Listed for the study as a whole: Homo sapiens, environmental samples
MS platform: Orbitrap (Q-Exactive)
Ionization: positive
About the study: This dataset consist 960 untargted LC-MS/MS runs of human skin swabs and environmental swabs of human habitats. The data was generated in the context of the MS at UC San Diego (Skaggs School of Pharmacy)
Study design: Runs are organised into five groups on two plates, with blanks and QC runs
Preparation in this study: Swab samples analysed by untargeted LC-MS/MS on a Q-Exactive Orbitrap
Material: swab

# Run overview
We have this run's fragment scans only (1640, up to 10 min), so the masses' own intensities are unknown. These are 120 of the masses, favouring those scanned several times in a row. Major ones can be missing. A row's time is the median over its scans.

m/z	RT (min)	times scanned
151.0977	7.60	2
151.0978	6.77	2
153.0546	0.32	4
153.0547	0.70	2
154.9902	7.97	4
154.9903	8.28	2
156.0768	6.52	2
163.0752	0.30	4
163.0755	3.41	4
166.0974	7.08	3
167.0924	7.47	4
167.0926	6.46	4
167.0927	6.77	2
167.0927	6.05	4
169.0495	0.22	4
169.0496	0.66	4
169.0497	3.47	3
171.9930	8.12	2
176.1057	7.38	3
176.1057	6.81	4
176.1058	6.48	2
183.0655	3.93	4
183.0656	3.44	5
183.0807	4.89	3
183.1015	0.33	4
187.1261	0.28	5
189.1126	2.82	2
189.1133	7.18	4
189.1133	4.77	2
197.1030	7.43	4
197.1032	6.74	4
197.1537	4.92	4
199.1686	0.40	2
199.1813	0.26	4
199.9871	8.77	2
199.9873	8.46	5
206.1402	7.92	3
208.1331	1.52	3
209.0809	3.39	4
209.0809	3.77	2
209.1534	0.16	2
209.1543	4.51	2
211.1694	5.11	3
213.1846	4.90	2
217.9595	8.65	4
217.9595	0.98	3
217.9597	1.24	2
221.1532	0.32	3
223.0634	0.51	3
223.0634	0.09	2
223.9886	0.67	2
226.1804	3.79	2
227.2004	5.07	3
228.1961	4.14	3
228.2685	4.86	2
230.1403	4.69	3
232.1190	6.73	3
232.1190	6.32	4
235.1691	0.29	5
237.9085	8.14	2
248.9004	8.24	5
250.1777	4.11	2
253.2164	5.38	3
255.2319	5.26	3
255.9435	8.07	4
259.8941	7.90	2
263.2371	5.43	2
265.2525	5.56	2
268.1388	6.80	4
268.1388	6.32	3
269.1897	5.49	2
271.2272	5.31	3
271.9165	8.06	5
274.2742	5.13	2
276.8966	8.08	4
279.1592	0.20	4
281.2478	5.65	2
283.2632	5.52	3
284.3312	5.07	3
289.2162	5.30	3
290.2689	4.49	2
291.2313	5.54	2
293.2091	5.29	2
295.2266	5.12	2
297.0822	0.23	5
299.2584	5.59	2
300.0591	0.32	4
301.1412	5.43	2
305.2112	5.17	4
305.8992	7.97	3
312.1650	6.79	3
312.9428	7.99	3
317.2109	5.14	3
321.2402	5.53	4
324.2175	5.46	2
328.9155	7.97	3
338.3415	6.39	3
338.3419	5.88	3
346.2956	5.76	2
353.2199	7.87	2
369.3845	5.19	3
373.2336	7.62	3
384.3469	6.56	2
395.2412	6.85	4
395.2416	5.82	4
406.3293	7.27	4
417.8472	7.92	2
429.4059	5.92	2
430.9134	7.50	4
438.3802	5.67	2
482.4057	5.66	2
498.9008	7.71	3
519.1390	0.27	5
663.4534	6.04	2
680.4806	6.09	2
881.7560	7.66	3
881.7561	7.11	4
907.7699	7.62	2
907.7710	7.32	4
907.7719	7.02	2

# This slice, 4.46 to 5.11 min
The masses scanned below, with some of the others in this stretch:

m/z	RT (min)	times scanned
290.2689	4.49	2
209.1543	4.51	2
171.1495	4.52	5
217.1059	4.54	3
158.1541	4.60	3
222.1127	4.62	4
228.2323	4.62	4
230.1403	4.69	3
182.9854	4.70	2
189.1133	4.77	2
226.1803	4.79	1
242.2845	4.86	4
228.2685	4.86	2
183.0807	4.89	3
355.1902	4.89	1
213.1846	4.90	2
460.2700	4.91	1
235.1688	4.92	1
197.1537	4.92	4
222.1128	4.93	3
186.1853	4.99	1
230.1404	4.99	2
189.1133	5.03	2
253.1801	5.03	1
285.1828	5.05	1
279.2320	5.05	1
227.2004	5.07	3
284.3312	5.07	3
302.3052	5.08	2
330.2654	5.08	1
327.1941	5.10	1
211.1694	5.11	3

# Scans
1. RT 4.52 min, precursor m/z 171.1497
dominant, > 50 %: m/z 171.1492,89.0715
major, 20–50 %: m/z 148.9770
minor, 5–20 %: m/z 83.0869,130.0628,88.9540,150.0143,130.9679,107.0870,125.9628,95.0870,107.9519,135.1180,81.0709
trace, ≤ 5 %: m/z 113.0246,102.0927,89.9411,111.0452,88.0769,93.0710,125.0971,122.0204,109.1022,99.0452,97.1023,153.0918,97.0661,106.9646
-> Ion C9H19N2O+, likely [M+H]+ of C9H18N2O; structure open.

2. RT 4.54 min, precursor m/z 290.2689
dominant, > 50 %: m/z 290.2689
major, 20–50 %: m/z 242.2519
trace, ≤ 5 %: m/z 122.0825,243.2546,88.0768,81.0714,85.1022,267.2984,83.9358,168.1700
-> Ion formula probably C16H36NO3+. This scan alone may not settle the call.

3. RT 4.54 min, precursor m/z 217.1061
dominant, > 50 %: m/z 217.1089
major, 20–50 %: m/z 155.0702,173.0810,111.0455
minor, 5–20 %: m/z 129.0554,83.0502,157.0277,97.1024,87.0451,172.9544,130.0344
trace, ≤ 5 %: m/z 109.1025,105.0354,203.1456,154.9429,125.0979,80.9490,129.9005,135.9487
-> [M+H]+ of C10H16O5; best candidate, uncertain: Lactone G (AA-DEG), O=C1CCCCC(=O)OCCOCCO1. This scan alone may not settle the call.
Peak assignments:
217.1089 C10H17O5+ precursor
173.0810 C8H13O4+ (loss of C2H4O)
155.0702 C8H11O3+ (loss of C2H6O2)
129.0554 C6H9O3+ (loss of C4H8O2)
111.0455 C6H7O2+
109.1025 C8H13+
97.1024 C7H13+
87.0451 C4H7O2+
83.0502 C5H7O+
Possible structures for C10H16O5 [M+H]+ (probability):
56% Lactone G (AA-DEG), O=C1CCCCC(=O)OCCOCCO1
44% something else

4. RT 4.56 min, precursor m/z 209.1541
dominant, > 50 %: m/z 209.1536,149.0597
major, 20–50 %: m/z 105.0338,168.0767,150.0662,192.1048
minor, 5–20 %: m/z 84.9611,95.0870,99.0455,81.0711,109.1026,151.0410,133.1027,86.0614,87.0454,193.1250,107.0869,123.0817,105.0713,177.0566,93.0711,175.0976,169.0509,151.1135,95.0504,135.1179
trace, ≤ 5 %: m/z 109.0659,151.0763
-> Ion formula probably C13H21O2+. This scan alone may not settle the call.

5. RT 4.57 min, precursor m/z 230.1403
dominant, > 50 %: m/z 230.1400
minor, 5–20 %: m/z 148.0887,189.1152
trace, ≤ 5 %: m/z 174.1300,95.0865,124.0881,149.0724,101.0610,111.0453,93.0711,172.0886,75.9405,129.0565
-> Ion formula C12H16N5+; adduct and structure open. This scan alone may not settle the call.

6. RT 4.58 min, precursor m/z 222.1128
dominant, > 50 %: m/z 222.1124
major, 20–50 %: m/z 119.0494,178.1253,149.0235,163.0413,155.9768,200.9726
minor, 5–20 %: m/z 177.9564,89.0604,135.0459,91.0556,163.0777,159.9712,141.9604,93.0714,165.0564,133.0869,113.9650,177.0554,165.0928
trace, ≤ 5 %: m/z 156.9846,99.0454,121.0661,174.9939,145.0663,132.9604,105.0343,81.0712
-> Ion formula probably C12H16NO3+.

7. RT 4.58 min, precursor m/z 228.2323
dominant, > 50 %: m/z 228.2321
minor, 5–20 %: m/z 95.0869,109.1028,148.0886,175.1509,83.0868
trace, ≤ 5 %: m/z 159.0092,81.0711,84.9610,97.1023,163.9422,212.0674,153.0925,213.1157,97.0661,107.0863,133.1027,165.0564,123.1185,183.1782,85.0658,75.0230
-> Ion formula C14H30NO+; adduct and structure open. This scan alone may not settle the call.

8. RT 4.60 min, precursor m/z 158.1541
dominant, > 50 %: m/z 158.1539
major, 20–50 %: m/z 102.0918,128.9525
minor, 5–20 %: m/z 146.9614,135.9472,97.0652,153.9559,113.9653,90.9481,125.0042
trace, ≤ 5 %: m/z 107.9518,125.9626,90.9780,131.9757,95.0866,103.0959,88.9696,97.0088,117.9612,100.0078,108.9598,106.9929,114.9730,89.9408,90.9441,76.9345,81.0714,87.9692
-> Ion formula probably C9H20NO+.

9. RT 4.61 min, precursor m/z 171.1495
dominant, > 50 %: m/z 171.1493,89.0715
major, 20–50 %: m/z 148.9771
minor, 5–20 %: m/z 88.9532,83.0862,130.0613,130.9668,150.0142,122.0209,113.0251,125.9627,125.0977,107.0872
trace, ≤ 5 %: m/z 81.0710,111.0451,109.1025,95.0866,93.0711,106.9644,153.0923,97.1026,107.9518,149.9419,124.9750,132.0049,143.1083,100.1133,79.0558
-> Ion C9H19N2O+, likely [M+H]+ of C9H18N2O; structure open.

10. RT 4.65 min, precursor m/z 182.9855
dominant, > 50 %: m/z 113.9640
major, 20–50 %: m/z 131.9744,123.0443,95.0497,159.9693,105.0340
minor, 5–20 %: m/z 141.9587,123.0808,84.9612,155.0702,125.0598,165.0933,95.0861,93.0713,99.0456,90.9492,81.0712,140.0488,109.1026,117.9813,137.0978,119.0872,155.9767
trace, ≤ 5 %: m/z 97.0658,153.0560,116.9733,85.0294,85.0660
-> Probably not a sample metabolite as such: iron adduct ion, FeC5H7N2O2+.

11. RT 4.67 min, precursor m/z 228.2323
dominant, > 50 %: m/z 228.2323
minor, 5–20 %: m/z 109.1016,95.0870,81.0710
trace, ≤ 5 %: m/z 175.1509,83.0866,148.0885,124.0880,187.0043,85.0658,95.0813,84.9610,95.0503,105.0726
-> Ion formula C14H30NO+; adduct and structure open.

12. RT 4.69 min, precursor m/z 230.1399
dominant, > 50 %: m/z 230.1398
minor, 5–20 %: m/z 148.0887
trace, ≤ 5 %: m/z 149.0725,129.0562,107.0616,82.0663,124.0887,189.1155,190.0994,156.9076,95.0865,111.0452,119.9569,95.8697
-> Ion formula C12H16N5+; adduct and structure open. This scan alone may not settle the call.

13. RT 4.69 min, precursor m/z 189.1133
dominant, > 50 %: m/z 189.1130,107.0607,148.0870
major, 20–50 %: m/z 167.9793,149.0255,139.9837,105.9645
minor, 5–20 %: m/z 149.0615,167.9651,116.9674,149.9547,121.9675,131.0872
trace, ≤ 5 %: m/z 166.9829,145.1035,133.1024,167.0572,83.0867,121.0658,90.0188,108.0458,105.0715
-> Ion formula C10H13N4+; adduct and structure open. Possibly formed in the source.

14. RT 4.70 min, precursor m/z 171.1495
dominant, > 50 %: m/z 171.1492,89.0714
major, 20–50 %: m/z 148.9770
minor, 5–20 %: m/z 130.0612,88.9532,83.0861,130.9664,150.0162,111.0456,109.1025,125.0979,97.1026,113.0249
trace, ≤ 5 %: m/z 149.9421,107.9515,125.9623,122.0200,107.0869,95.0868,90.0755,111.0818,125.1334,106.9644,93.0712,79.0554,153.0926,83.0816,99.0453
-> Ion C9H19N2O+, likely [M+H]+ of C9H18N2O; structure open.
Peak assignments:
171.1492 C9H19N2O+ precursor
109.1025 C8H13+ (loss of CH6N2O)
107.0869 C8H11+
95.0868 C7H11+ (loss of C2H8N2O)
89.0714 C3H9N2O+ (loss of C6H10)
83.0861 C6H11+ (loss of C3H8N2O)
Possible structures for C9H18N2O [M+H]+ (probability):
12% 1-Cyclohexyl-3-ethylurea, CCNC(=O)NC1CCCCC1
88% something else

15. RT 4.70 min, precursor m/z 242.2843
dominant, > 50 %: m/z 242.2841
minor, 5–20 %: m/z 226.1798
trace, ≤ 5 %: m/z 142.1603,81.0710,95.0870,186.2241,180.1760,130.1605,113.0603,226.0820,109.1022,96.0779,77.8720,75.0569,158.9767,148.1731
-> Ion formula probably C16H36N+.

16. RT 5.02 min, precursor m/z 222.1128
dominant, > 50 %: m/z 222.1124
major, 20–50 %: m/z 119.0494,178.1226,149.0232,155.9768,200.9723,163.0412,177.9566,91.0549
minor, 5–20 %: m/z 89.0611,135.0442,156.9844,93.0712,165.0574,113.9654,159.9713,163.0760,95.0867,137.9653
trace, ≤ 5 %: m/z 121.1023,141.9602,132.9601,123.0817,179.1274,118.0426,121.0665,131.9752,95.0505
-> Ion formula probably C12H16NO3+.
Peak assignments:
222.1124 C12H16NO3+ precursor
178.1226 C11H16NO+ (loss of CO2)
163.0760 C10H11O2+ (loss of C2H5NO)
149.0232 C8H5O3+ (loss of C4H11N)
135.0442 C8H7O2+ (loss of C4H9NO)
123.0817 C8H11O+ (loss of C4H5NO2)
121.1023 C9H13+
119.0494 C8H7O+
95.0867 C7H11+
95.0505 C6H7O+
93.0712 C7H9+
91.0549 C7H7+

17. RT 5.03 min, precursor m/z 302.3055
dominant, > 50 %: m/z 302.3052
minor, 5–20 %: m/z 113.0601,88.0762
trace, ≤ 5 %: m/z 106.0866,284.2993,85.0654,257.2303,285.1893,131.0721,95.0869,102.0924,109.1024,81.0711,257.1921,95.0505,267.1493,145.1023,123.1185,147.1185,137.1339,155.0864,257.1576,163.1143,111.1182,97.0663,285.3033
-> Ion formula C18H40NO2+; adduct and structure open.

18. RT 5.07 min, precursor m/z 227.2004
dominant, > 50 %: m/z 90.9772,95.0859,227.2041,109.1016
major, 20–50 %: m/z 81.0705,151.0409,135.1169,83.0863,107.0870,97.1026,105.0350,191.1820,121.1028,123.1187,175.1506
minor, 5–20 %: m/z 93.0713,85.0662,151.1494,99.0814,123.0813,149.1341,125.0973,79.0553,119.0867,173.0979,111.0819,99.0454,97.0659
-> By mass alone: 151.1494 C11H19+, 109.1016 C8H13+, 99.0814 C6H11O+, 97.0659 C6H9O+, 95.0859 C7H11+, 83.0863 C6H11+, 81.0705 C6H9+.

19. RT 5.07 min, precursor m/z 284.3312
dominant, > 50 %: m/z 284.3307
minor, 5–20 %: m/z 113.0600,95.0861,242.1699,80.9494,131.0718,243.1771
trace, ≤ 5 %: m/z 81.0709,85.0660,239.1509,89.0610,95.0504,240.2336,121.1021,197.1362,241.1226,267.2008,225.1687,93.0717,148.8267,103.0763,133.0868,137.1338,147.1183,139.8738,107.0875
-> Ion formula probably C19H42N+.

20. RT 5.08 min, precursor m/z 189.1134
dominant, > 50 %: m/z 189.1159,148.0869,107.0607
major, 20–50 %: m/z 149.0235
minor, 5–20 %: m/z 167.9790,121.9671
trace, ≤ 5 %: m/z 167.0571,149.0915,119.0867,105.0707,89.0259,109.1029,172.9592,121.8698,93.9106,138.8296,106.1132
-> Tentative formulas, best first: C10H13N4+, score 0.59. The first would be C10H12N4 as [M+H]+. If C10H13N4+: peaks explained: 148.0869 C8H10N3+, 107.0607 C6H7N2+.

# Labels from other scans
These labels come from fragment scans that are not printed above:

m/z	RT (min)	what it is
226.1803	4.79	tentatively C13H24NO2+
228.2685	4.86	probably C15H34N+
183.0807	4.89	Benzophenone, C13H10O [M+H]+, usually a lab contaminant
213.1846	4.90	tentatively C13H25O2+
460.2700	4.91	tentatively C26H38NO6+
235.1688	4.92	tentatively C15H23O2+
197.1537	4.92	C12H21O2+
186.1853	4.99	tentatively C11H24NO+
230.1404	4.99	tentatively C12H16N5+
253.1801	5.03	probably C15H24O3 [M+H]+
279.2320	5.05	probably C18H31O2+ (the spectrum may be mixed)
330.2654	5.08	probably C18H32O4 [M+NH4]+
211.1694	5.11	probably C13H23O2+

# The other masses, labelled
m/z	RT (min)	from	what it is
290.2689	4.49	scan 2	tentatively C16H36NO3+
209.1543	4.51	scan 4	tentatively C13H21O2+
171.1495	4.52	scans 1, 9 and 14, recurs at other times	probably C9H18N2O [M+H]+ (perhaps background, or a peak's tail)
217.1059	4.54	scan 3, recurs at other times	tentatively Lactone G (AA-DEG), C10H16O5 [M+H]+, usually a lab contaminant (perhaps background, or a peak's tail)
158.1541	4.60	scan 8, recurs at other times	tentatively C9H20NO+ (perhaps background, or a peak's tail)
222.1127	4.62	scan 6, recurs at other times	tentatively C12H16NO3+ (perhaps background, or a peak's tail)
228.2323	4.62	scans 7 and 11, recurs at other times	probably C14H30NO+ (perhaps background, or a peak's tail)
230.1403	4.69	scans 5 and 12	probably C12H16N5+
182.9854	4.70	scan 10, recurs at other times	probably an iron adduct ion (perhaps background, or a peak's tail)
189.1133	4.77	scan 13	probably C10H13N4+
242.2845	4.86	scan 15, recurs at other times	tentatively C16H36N+ (perhaps background, or a peak's tail)
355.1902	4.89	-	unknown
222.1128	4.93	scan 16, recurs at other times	tentatively C12H16NO3+ (perhaps background, or a peak's tail)
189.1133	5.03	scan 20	unknown
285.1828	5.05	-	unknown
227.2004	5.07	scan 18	unknown
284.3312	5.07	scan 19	tentatively C19H42N+
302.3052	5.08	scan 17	probably C18H40NO2+
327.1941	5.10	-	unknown